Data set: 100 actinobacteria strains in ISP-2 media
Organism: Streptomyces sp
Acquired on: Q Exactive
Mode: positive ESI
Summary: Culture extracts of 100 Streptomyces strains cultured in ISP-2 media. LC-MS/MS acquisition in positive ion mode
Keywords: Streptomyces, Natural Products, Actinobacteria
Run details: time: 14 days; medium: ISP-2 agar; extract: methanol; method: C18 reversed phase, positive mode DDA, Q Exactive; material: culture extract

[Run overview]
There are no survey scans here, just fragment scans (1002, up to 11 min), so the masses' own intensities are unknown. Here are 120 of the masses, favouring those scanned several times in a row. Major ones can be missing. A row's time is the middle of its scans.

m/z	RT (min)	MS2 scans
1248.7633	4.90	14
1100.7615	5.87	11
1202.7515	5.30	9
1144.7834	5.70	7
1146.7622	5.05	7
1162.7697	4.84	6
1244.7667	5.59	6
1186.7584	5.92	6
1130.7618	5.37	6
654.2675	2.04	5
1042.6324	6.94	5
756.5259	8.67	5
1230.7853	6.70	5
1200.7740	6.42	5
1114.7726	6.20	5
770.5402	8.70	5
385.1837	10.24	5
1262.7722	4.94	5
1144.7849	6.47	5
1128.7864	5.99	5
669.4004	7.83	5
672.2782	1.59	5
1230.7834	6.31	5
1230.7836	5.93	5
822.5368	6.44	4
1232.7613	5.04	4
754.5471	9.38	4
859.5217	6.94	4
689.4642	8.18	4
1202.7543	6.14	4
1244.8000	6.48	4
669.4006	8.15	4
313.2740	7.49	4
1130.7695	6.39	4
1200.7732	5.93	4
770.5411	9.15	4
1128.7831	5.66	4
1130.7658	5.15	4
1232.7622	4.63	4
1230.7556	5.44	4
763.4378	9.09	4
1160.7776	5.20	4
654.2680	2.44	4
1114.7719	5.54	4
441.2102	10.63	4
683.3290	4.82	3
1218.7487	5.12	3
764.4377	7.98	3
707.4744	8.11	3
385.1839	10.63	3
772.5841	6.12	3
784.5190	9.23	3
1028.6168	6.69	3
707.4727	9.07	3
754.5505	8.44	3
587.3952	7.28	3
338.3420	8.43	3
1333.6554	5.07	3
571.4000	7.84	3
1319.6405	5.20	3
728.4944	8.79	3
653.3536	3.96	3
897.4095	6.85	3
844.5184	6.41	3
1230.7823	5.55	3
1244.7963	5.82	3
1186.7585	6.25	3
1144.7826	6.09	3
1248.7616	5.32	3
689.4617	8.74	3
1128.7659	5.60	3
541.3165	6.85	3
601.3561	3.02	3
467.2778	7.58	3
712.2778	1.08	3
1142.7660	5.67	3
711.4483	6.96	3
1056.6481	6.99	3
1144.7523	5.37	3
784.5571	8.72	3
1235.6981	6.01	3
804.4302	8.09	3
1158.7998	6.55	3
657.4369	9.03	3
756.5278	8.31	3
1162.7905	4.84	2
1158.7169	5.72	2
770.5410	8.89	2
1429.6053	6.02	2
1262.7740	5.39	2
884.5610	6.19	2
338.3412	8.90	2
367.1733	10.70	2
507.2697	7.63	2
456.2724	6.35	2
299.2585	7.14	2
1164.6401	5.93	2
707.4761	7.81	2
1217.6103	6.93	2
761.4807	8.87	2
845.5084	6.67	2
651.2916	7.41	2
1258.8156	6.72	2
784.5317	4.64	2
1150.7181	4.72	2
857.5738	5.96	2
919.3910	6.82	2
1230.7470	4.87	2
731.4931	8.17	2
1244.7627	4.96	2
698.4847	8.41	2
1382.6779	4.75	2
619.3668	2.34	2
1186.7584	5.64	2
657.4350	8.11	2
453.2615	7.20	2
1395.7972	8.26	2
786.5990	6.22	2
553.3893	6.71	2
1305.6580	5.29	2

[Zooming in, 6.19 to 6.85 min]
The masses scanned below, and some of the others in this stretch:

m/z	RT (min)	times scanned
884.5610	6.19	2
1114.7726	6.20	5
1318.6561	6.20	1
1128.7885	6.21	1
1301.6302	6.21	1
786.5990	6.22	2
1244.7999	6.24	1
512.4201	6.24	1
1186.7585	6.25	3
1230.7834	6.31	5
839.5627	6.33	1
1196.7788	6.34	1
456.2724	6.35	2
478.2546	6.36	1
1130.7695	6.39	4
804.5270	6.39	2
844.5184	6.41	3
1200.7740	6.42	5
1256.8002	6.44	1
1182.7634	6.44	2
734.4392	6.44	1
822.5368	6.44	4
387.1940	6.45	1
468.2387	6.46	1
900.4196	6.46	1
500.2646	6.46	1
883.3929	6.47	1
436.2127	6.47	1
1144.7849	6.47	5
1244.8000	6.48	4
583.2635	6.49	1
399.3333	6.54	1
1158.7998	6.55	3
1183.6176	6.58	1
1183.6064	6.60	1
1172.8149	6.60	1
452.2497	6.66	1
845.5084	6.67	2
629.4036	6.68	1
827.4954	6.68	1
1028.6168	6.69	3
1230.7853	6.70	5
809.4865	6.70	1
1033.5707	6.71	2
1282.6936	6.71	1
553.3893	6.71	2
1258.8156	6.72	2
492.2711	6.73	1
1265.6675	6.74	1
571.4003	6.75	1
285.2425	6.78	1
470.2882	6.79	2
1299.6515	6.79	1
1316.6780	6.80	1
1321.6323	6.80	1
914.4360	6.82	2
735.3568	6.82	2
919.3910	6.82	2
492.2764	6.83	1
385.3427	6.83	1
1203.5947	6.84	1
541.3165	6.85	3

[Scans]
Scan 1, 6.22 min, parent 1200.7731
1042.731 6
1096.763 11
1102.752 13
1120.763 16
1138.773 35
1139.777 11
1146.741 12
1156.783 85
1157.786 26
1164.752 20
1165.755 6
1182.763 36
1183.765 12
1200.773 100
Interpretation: Mass differences fit H2O to 1182.763, 2 H2O to 1164.752, CO2 to 1156.783, 3 H2O to 1146.741. Formula: undetermined. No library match.

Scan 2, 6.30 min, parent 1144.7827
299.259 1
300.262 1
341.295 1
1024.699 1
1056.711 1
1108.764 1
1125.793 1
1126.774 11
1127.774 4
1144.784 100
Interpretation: Mass differences fit H2O to 1126.774, 2 H2O to 1108.764. Formula: undetermined. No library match.

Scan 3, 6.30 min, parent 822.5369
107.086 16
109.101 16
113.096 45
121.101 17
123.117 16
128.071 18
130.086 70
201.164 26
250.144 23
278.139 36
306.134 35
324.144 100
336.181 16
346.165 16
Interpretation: Ion formula probably C45H76NO12+.
Peak assignments: 107.086 C8H11+; 109.101 C8H13+; 113.096 C7H13O+; 121.101 C9H13+; 123.117 C9H15+; 128.071 C6H10NO2+; 130.086 C6H12NO2+; 201.164 C15H21+; 250.144 C14H20NO3+; 278.139 C15H20NO4+; 306.134 C16H20NO5+; 324.144 C16H22NO6+; 336.181 C18H26NO5+; 346.165 C19H24NO5+
Structure candidates for C45H75NO12 [M+H]+, most likely first: Meridamycin, CCC1=CCC(C(C)=CC(C)C(C)O)OC(=O)C2CCCCN2C(=O)C(=O)C2(O)OC(CCC2C)CC(O)C(C)C(O)CC(O)CC(O)C(C)=CC(C)CC(C)C1O: 16%; not listed: 84%

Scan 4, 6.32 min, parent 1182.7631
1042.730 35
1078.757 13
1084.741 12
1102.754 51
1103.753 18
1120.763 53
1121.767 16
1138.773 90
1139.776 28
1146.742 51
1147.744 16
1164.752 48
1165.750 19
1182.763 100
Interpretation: Mass differences fit H2O to 1164.752, 2 H2O to 1146.742, CO2 to 1138.773. Formula: undetermined. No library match.

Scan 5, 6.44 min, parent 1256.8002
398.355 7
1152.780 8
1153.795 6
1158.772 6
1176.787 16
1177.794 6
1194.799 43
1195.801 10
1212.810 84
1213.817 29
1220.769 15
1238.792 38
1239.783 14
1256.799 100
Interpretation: Mass differences fit H2O to 1238.792, CO2 to 1212.810. Formula: undetermined. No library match.

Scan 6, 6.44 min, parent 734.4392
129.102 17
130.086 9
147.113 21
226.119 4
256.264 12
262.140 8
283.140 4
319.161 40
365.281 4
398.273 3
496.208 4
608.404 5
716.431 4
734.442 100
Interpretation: By mass alone: 147.113 C6H15N2O2+, 130.086 C6H12NO2+, 129.102 C6H13N2O+. Formula: undetermined. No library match.

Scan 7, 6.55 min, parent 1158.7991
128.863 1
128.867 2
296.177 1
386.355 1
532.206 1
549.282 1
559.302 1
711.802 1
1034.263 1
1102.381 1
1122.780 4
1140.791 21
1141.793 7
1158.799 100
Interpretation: Mass differences fit H2O to 1140.791, 2 H2O to 1122.780. Formula: undetermined. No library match.

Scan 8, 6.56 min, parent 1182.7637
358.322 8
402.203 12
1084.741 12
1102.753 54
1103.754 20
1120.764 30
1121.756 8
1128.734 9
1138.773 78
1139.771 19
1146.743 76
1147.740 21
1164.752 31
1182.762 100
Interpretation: Mass differences fit H2O to 1164.752, 2 H2O to 1146.743, CO2 to 1138.773, 3 H2O to 1128.734. Formula: undetermined. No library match.

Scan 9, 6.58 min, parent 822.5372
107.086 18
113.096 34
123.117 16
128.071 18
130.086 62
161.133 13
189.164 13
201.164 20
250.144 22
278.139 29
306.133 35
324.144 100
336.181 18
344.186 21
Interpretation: Ion formula probably C45H76NO12+.
Peak assignments: 107.086 C8H11+; 113.096 C7H13O+; 123.117 C9H15+; 128.071 C6H10NO2+; 130.086 C6H12NO2+; 161.133 C12H17+; 189.164 C14H21+; 201.164 C15H21+; 250.144 C14H20NO3+; 278.139 C15H20NO4+; 306.133 C16H20NO5+; 324.144 C16H22NO6+; 336.181 C18H26NO5+; 344.186 C20H26NO4+
Structure candidates for C45H75NO12 [M+H]+, most likely first: Meridamycin, CCC1=CCC(C(C)=CC(C)C(C)O)OC(=O)C2CCCCN2C(=O)C(=O)C2(O)OC(CCC2C)CC(O)C(C)C(O)CC(O)CC(O)C(C)=CC(C)CC(C)C1O: 16%; not listed: 84%

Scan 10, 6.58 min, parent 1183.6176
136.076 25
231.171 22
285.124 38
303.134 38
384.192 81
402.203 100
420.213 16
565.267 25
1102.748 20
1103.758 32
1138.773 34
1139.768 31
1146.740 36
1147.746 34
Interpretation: By mass alone: 136.076 C8H10NO+. Formula: undetermined. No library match.

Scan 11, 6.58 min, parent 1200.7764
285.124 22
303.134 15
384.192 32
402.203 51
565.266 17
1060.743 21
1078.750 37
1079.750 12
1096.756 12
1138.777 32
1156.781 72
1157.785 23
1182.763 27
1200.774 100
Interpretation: Mass differences fit H2O to 1182.763. Formula: undetermined. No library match.

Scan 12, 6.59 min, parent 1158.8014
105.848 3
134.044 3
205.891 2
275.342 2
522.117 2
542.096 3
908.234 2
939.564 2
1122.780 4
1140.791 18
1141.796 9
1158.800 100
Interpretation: Mass differences fit H2O to 1140.791, 2 H2O to 1122.780. Formula: undetermined. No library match.

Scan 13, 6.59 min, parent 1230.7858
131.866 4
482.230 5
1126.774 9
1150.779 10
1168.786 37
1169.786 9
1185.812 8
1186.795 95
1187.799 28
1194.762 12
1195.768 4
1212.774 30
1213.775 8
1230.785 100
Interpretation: [M+H]+ of C63H111N3O20; a weak lead is Malolactomycin A, CN=C(NC)NCCCCCC=C(C)CC(C)C1OC(=O)C(C)C(O)C(C)=CCC(O)C(C)C(O)CC(O)C(C)C(O)CCC(C)C(O)CC2(O)OC(CC(OC(=O)CC(=O)O)CC(O)CC(O)CC(O)C(C)C(O)C=CC=CC1C)CC(O)C2O or something close to it.
Peak assignments: 482.230 C26H32N3O6+; 1126.774 C60H108N3O16+ (loss of C3H4O4); 1168.786 C62H110N3O17+ (loss of CH2O3); 1186.795 C62H112N3O18+ (loss of CO2); 1194.762 C63H108N3O18+ (loss of 2 H2O); 1212.774 C63H110N3O19+ (loss of H2O); 1230.785 C63H112N3O20+ (precursor)
Structure candidates for C63H111N3O20 [M+H]+, most likely first: Malolactomycin A, CN=C(NC)NCCCCCC=C(C)CC(C)C1OC(=O)C(C)C(O)C(C)=CCC(O)C(C)C(O)CC(O)C(C)C(O)CCC(C)C(O)CC2(O)OC(CC(OC(=O)CC(=O)O)CC(O)CC(O)CC(O)C(C)C(O)C=CC=CC1C)CC(O)C2O: 28%; Malolactomycin B, CN=C(NC)NCCCCCC=C(C)CC(C)C1OC(=O)C(C)C(O)C(C)=CCC(O)C(C)C(O)CC(O)C(C)C(O)CCC(C)C(O)CC2(O)OC(CC(O)CC(OC(=O)CC(=O)O)CC(O)CC(O)C(C)C(O)C=CC=CC1C)CC(O)C2O: 11%; CN=C(NC)NCCCCC=C(C)CC(C)C1OC(=O)C(C)C(O)C(C)=CCC(O)C(C)C(O)CC(O)C(C)C(O)CCCC(C)C(O)CC2(O)OC(CC(OC(=O)CC(=O)O)CC(O)CC(O)CC(O)C(C)C(O)C=CC=CC1C)CC(O)C2O: 6%; Antibiotic RK 634, CN=C(NC)NCCCCCC=C(C)CC(C)C1OC(=O)C(C)C(O)C(C)=CCC(O)C(C)C(O)CC(O)C(C)C(O)CCC(C)C(O)CC2OC(CC(OC(=O)CC(=O)O)CC(O)CC(O)C(O)C(C)C(O)C(O)C=CC=CC1C)CC(O)C2O: 3%; not listed: 52%

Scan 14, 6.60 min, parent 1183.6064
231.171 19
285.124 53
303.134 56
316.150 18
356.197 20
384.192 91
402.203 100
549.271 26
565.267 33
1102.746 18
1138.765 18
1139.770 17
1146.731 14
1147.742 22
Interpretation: Formula: undetermined. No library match.

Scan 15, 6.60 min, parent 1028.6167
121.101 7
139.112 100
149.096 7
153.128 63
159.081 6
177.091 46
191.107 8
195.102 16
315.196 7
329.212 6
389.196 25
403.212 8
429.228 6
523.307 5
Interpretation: [M+NH4]+ of C53H86O18; a weak lead is Efomycin G, CCC1C(C)OC(O)(C(C)C(O)C(C)C2OC(=O)C=CC=CC(C)C(C(C)C(O)C(C)C3(O)CC(OC4CC(O)C(O)C(C)O4)C(C)C(C)O3)OC(=O)C=CC=CC2C)CC1OC1CC(O)C(O)C(C)O1 or something close to it.
Peak assignments: 121.101 C9H13+; 139.112 C9H15O+; 149.096 C10H13O+; 153.128 C10H17O+; 159.081 C11H11O+; 177.091 C11H13O2+; 191.107 C12H15O2+; 195.102 C11H15O3+; 315.196 C20H27O3+; 329.212 C21H29O3+; 389.196 C22H29O6+; 403.212 C23H31O6+; 429.228 C25H33O6+
Structure candidates for C53H86O18 [M+NH4]+, most likely first: Efomycin G, CCC1C(C)OC(O)(C(C)C(O)C(C)C2OC(=O)C=CC=CC(C)C(C(C)C(O)C(C)C3(O)CC(OC4CC(O)C(O)C(C)O4)C(C)C(C)O3)OC(=O)C=CC=CC2C)CC1OC1CC(O)C(O)C(C)O1: 26%; CCC1C(C)OC(O)(C(C)C(O)C(C)C2OC(=O)C=CC=CC(C)C(C(C)C(O)C(C)C3(O)CC(OC4CC(O)C(O)C(C)O4)C(CC)C(C)O3)OC(=O)C=CC=CC2C)CC1OC1CC(O)C(O)CO1: 5%; not listed: 69%

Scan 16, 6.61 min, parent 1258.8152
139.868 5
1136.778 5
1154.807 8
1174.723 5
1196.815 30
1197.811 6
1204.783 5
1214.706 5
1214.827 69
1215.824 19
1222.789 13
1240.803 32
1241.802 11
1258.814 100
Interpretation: Mass differences fit H2O to 1240.803, CO2 to 1214.827. Formula: undetermined. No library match.

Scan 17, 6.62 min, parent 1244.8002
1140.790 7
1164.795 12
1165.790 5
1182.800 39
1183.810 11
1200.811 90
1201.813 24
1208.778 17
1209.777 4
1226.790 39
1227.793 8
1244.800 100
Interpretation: Mass differences fit H2O to 1226.790, 2 H2O to 1208.778, CO2 to 1200.811. Formula: undetermined. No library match.

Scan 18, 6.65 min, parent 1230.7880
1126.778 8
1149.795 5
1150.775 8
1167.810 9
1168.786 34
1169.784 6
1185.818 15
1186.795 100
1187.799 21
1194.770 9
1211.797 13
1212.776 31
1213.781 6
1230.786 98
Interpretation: [M+H]+ of C63H111N3O20; a weak lead is Malolactomycin A, CN=C(NC)NCCCCCC=C(C)CC(C)C1OC(=O)C(C)C(O)C(C)=CCC(O)C(C)C(O)CC(O)C(C)C(O)CCC(C)C(O)CC2(O)OC(CC(OC(=O)CC(=O)O)CC(O)CC(O)CC(O)C(C)C(O)C=CC=CC1C)CC(O)C2O or something close to it.
Peak assignments: 1150.775 C62H108N3O16+ (loss of CH4O4); 1168.786 C62H110N3O17+ (loss of CH2O3); 1186.795 C62H112N3O18+ (loss of CO2); 1194.770 C63H108N3O18+ (loss of 2 H2O); 1212.776 C63H110N3O19+ (loss of H2O); 1230.786 C63H112N3O20+ (precursor)
Structure candidates for C63H111N3O20 [M+H]+, most likely first: Malolactomycin A, CN=C(NC)NCCCCCC=C(C)CC(C)C1OC(=O)C(C)C(O)C(C)=CCC(O)C(C)C(O)CC(O)C(C)C(O)CCC(C)C(O)CC2(O)OC(CC(OC(=O)CC(=O)O)CC(O)CC(O)CC(O)C(C)C(O)C=CC=CC1C)CC(O)C2O: 28%; Malolactomycin B, CN=C(NC)NCCCCCC=C(C)CC(C)C1OC(=O)C(C)C(O)C(C)=CCC(O)C(C)C(O)CC(O)C(C)C(O)CCC(C)C(O)CC2(O)OC(CC(O)CC(OC(=O)CC(=O)O)CC(O)CC(O)C(C)C(O)C=CC=CC1C)CC(O)C2O: 11%; CN=C(NC)NCCCCC=C(C)CC(C)C1OC(=O)C(C)C(O)C(C)=CCC(O)C(C)C(O)CC(O)C(C)C(O)CCCC(C)C(O)CC2(O)OC(CC(OC(=O)CC(=O)O)CC(O)CC(O)CC(O)C(C)C(O)C=CC=CC1C)CC(O)C2O: 6%; Antibiotic RK 634, CN=C(NC)NCCCCCC=C(C)CC(C)C1OC(=O)C(C)C(O)C(C)=CCC(O)C(C)C(O)CC(O)C(C)C(O)CCC(C)C(O)CC2OC(CC(OC(=O)CC(=O)O)CC(O)CC(O)C(O)C(C)C(O)C(O)C=CC=CC1C)CC(O)C2O: 3%; not listed: 52%

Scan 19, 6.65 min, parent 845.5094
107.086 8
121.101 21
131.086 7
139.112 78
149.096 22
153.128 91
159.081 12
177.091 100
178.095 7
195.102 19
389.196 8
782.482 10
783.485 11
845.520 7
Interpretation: Ion formula probably C47H73O13+.
Peak assignments: 107.086 C8H11+; 121.101 C9H13+; 131.086 C10H11+; 139.112 C9H15O+; 149.096 C10H13O+; 153.128 C10H17O+; 159.081 C11H11O+; 177.091 C11H13O2+; 195.102 C11H15O3+; 389.196 C22H29O6+; 782.482 C42H70O13+•

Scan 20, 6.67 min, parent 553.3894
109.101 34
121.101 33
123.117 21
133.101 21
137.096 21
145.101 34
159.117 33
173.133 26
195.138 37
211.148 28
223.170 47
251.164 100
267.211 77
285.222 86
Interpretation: Ion formula probably C35H53O5+.
Peak assignments: 109.101 C8H13+; 121.101 C9H13+; 123.117 C9H15+; 133.101 C10H13+; 137.096 C9H13O+; 145.101 C11H13+; 159.117 C12H15+; 173.133 C13H17+; 195.138 C12H19O2+; 211.148 C16H19+; 223.170 C14H23O2+; 251.164 C15H23O3+; 267.211 C20H27+; 285.222 C20H29O+

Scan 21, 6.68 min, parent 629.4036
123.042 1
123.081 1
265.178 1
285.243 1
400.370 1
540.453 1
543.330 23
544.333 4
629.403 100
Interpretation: Likely Isofusicomycin A, CCC(=O)C(C)C1OC(O)(C(C)C(=O)OCC(C)C2CCC3(C)CC4C(CO)CC(O)C4C(C)(O)CC=C23)C(C)CC1C (C35H58O8, [M+Na]+).
Peak assignments: 123.042 C5H8NaO2+; 123.081 C8H11O+; 265.178 C14H26NaO3+; 285.243 C17H33O3+; 629.403 C35H58NaO8+ (precursor)
Structure candidates for C35H58O8 [M+Na]+, most likely first: Isofusicomycin A, CCC(=O)C(C)C1OC(O)(C(C)C(=O)OCC(C)C2CCC3(C)CC4C(CO)CC(O)C4C(C)(O)CC=C23)C(C)CC1C: 70%; not listed: 30%

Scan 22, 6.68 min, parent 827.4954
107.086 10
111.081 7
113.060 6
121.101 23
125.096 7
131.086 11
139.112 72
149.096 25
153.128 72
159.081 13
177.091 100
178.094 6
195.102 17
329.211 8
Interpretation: Ion formula probably C47H71O12+. This ion alone may not settle the call.
Peak assignments: 107.086 C8H11+; 111.081 C7H11O+; 113.060 C6H9O2+; 121.101 C9H13+; 125.096 C8H13O+; 131.086 C10H11+; 139.112 C9H15O+; 149.096 C10H13O+; 153.128 C10H17O+; 159.081 C11H11O+; 177.091 C11H13O2+; 195.102 C11H15O3+; 329.211 C21H29O3+

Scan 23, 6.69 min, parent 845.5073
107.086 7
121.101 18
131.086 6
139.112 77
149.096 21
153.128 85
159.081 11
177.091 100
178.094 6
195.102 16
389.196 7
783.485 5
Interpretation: Ion formula probably C47H73O13+.
Peak assignments: 107.086 C8H11+; 121.101 C9H13+; 131.086 C10H11+; 139.112 C9H15O+; 149.096 C10H13O+; 153.128 C10H17O+; 159.081 C11H11O+; 177.091 C11H13O2+; 195.102 C11H15O3+; 389.196 C22H29O6+

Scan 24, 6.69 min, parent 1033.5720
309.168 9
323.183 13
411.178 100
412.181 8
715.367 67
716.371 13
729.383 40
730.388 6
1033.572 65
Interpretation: Elutes with scan 15, and the two masses fit one molecule, C53H86O18, as [M+NH4]+ there and [M+Na]+ here. [M+Na]+ of C53H86O18; a weak lead is Efomycin G, CCC1C(C)OC(O)(C(C)C(O)C(C)C2OC(=O)C=CC=CC(C)C(C(C)C(O)C(C)C3(O)CC(OC4CC(O)C(O)C(C)O4)C(C)C(C)O3)OC(=O)C=CC=CC2C)CC1OC1CC(O)C(O)C(C)O1 or something close to it.
Peak assignments: 309.168 C15H26NaO5+; 323.183 C16H28NaO5+; 1033.572 C53H86NaO18+ (precursor)
Structure candidates for C53H86O18 [M+Na]+, most likely first: Efomycin G, CCC1C(C)OC(O)(C(C)C(O)C(C)C2OC(=O)C=CC=CC(C)C(C(C)C(O)C(C)C3(O)CC(OC4CC(O)C(O)C(C)O4)C(C)C(C)O3)OC(=O)C=CC=CC2C)CC1OC1CC(O)C(O)C(C)O1: 18%; CCC1C(C)OC(O)(C(C)C(O)C(C)C2OC(=O)C=CC=CC(C)C(C(C)C(O)C(C)C3(O)CC(OC4CC(O)C(O)C(C)O4)C(CC)C(C)O3)OC(=O)C=CC=CC2C)CC1OC1CC(O)C(O)CO1: 6%; not listed: 76%

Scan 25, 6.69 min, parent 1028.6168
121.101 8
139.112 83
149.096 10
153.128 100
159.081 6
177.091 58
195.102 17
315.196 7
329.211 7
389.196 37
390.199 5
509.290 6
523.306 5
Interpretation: [M+NH4]+ of C53H86O18; a weak lead is Efomycin G, CCC1C(C)OC(O)(C(C)C(O)C(C)C2OC(=O)C=CC=CC(C)C(C(C)C(O)C(C)C3(O)CC(OC4CC(O)C(O)C(C)O4)C(C)C(C)O3)OC(=O)C=CC=CC2C)CC1OC1CC(O)C(O)C(C)O1 or something close to it.
Peak assignments: 121.101 C9H13+; 139.112 C9H15O+; 149.096 C10H13O+; 153.128 C10H17O+; 159.081 C11H11O+; 177.091 C11H13O2+; 195.102 C11H15O3+; 315.196 C20H27O3+; 329.211 C21H29O3+; 389.196 C22H29O6+; 509.290 C31H41O6+
Structure candidates for C53H86O18 [M+NH4]+, most likely first: Efomycin G, CCC1C(C)OC(O)(C(C)C(O)C(C)C2OC(=O)C=CC=CC(C)C(C(C)C(O)C(C)C3(O)CC(OC4CC(O)C(O)C(C)O4)C(C)C(C)O3)OC(=O)C=CC=CC2C)CC1OC1CC(O)C(O)C(C)O1: 26%; CCC1C(C)OC(O)(C(C)C(O)C(C)C2OC(=O)C=CC=CC(C)C(C(C)C(O)C(C)C3(O)CC(OC4CC(O)C(O)C(C)O4)C(CC)C(C)O3)OC(=O)C=CC=CC2C)CC1OC1CC(O)C(O)CO1: 5%; not listed: 69%

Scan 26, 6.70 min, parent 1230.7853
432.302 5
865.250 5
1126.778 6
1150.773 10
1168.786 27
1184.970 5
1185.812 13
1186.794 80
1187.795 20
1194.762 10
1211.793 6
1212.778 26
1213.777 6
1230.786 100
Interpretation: [M+H]+ of C63H111N3O20; a weak lead is Malolactomycin A, CN=C(NC)NCCCCCC=C(C)CC(C)C1OC(=O)C(C)C(O)C(C)=CCC(O)C(C)C(O)CC(O)C(C)C(O)CCC(C)C(O)CC2(O)OC(CC(OC(=O)CC(=O)O)CC(O)CC(O)CC(O)C(C)C(O)C=CC=CC1C)CC(O)C2O or something close to it.
Peak assignments: 432.302 C28H38N3O+; 1150.773 C62H108N3O16+ (loss of CH4O4); 1168.786 C62H110N3O17+ (loss of CH2O3); 1186.794 C62H112N3O18+ (loss of CO2); 1194.762 C63H108N3O18+ (loss of 2 H2O); 1212.778 C63H110N3O19+ (loss of H2O); 1230.786 C63H112N3O20+ (precursor)
Structure candidates for C63H111N3O20 [M+H]+, most likely first: Malolactomycin A, CN=C(NC)NCCCCCC=C(C)CC(C)C1OC(=O)C(C)C(O)C(C)=CCC(O)C(C)C(O)CC(O)C(C)C(O)CCC(C)C(O)CC2(O)OC(CC(OC(=O)CC(=O)O)CC(O)CC(O)CC(O)C(C)C(O)C=CC=CC1C)CC(O)C2O: 28%; Malolactomycin B, CN=C(NC)NCCCCCC=C(C)CC(C)C1OC(=O)C(C)C(O)C(C)=CCC(O)C(C)C(O)CC(O)C(C)C(O)CCC(C)C(O)CC2(O)OC(CC(O)CC(OC(=O)CC(=O)O)CC(O)CC(O)C(C)C(O)C=CC=CC1C)CC(O)C2O: 11%; CN=C(NC)NCCCCC=C(C)CC(C)C1OC(=O)C(C)C(O)C(C)=CCC(O)C(C)C(O)CC(O)C(C)C(O)CCCC(C)C(O)CC2(O)OC(CC(OC(=O)CC(=O)O)CC(O)CC(O)CC(O)C(C)C(O)C=CC=CC1C)CC(O)C2O: 6%; Antibiotic RK 634, CN=C(NC)NCCCCCC=C(C)CC(C)C1OC(=O)C(C)C(O)C(C)=CCC(O)C(C)C(O)CC(O)C(C)C(O)CCC(C)C(O)CC2OC(CC(OC(=O)CC(=O)O)CC(O)CC(O)C(O)C(C)C(O)C(O)C=CC=CC1C)CC(O)C2O: 3%; not listed: 52%

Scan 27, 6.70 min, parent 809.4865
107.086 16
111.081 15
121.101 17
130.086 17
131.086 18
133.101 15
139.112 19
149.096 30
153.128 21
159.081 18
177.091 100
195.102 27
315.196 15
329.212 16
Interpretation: By mass alone: 153.128 C10H17O+, 149.096 C10H13O+, 133.101 C10H13+, 131.086 C10H11+, 130.086 C6H12NO2+, 121.101 C9H13+, 111.081 C7H11O+, 107.086 C8H11+. Formula: undetermined. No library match.

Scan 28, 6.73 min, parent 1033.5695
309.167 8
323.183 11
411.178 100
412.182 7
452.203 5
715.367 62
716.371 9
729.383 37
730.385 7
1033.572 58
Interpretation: Comes out with scan 15, and together they fit one molecule, C53H86O18, as [M+NH4]+ there and [M+Na]+ here. [M+Na]+ of C53H86O18; a weak lead is Efomycin G, CCC1C(C)OC(O)(C(C)C(O)C(C)C2OC(=O)C=CC=CC(C)C(C(C)C(O)C(C)C3(O)CC(OC4CC(O)C(O)C(C)O4)C(C)C(C)O3)OC(=O)C=CC=CC2C)CC1OC1CC(O)C(O)C(C)O1 or something close to it. Likely class: Macrolides and analogues.
Peak assignments: 309.167 C15H26NaO5+; 323.183 C16H28NaO5+; 1033.572 C53H86NaO18+ (precursor)
Structure candidates for C53H86O18 [M+Na]+, most likely first: Efomycin G, CCC1C(C)OC(O)(C(C)C(O)C(C)C2OC(=O)C=CC=CC(C)C(C(C)C(O)C(C)C3(O)CC(OC4CC(O)C(O)C(C)O4)C(C)C(C)O3)OC(=O)C=CC=CC2C)CC1OC1CC(O)C(O)C(C)O1: 18%; CCC1C(C)OC(O)(C(C)C(O)C(C)C2OC(=O)C=CC=CC(C)C(C(C)C(O)C(C)C3(O)CC(OC4CC(O)C(O)C(C)O4)C(CC)C(C)O3)OC(=O)C=CC=CC2C)CC1OC1CC(O)C(O)CO1: 6%; not listed: 76%

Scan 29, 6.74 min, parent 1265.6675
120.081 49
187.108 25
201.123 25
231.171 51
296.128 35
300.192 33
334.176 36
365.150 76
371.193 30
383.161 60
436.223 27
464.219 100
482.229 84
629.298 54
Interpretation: By mass alone: 120.081 C8H10N+. Formula: undetermined. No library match.

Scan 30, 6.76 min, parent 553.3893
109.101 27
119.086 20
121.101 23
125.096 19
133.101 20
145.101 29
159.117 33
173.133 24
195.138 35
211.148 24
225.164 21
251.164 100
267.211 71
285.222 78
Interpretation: Ion formula probably C35H53O5+.
Peak assignments: 109.101 C8H13+; 119.086 C9H11+; 121.101 C9H13+; 125.096 C8H13O+; 133.101 C10H13+; 145.101 C11H13+; 159.117 C12H15+; 173.133 C13H17+; 195.138 C12H19O2+; 211.148 C16H19+; 225.164 C17H21+; 251.164 C15H23O3+; 267.211 C20H27+; 285.222 C20H29O+

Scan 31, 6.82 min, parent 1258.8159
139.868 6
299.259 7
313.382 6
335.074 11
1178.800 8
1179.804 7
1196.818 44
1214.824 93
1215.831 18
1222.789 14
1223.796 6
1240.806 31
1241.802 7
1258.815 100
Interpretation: Mass differences fit H2O to 1240.806, CO2 to 1214.824. Formula: undetermined. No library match.

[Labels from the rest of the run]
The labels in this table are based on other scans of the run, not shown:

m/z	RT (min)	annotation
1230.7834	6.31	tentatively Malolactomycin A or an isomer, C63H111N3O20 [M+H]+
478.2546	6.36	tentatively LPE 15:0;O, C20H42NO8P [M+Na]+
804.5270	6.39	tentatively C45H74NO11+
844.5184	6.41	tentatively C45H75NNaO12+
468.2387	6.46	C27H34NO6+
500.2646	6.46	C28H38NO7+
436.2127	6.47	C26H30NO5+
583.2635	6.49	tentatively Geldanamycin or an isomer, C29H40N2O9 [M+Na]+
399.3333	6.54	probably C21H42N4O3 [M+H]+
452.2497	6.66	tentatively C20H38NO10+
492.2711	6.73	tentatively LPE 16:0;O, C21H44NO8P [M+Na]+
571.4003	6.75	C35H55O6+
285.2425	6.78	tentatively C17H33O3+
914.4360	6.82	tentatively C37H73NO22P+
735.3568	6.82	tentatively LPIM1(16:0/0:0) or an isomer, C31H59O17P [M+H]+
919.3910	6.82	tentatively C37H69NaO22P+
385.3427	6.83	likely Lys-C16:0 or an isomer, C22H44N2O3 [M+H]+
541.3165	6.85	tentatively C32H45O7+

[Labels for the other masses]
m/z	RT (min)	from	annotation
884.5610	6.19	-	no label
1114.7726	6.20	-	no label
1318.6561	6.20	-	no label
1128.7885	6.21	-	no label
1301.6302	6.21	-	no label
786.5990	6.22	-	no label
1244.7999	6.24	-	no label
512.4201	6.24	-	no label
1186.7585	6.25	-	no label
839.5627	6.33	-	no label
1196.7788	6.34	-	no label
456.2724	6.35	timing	probably [M+H]+ of the molecule that gives 478.2546 (tentatively LPE 15:0;O)
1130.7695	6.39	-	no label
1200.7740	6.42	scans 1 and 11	no label
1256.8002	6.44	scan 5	no label
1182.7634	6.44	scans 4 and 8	no label
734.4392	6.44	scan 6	no label
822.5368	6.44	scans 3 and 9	tentatively C45H76NO12+
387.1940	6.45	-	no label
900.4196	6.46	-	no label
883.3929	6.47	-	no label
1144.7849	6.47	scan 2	no label
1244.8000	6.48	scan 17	no label
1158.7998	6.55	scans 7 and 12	no label
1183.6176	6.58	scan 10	no label
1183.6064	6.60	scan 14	no label
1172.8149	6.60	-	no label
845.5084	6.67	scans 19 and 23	tentatively C47H73O13+
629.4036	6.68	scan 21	likely Isofusicomycin A, C35H58O8 [M+Na]+
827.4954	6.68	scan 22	tentatively C47H71O12+
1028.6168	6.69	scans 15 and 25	tentatively Efomycin G or an isomer, C53H86O18 [M+NH4]+
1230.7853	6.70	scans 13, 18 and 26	tentatively Malolactomycin A or an isomer, C63H111N3O20 [M+H]+
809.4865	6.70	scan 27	no label
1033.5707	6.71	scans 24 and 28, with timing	probably [M+Na]+ of the molecule that gives 1028.6168 (tentatively Efomycin G or an isomer)
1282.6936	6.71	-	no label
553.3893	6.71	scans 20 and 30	tentatively C35H53O5+
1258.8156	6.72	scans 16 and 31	no label
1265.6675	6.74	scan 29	no label
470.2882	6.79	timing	probably [M+H]+ of the molecule that gives 492.2711 (tentatively LPE 16:0;O)
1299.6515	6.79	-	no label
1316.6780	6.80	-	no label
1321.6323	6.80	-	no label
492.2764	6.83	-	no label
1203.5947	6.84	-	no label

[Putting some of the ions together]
- At 6.36 min, 2 masses probably come from one molecule, tentatively LPE 15:0;O (C20H42NO8P): 478.2546 [M+Na]+ and 456.2724 [M+H]+.
- At 6.69 min, 2 masses probably come from one molecule, tentatively Efomycin G or an isomer (C53H86O18): 1028.6168 [M+NH4]+ and 1033.5707 [M+Na]+.
- At 6.73 min, 2 masses probably come from one molecule, tentatively LPE 16:0;O (C21H44NO8P): 492.2711 [M+Na]+ and 470.2882 [M+H]+.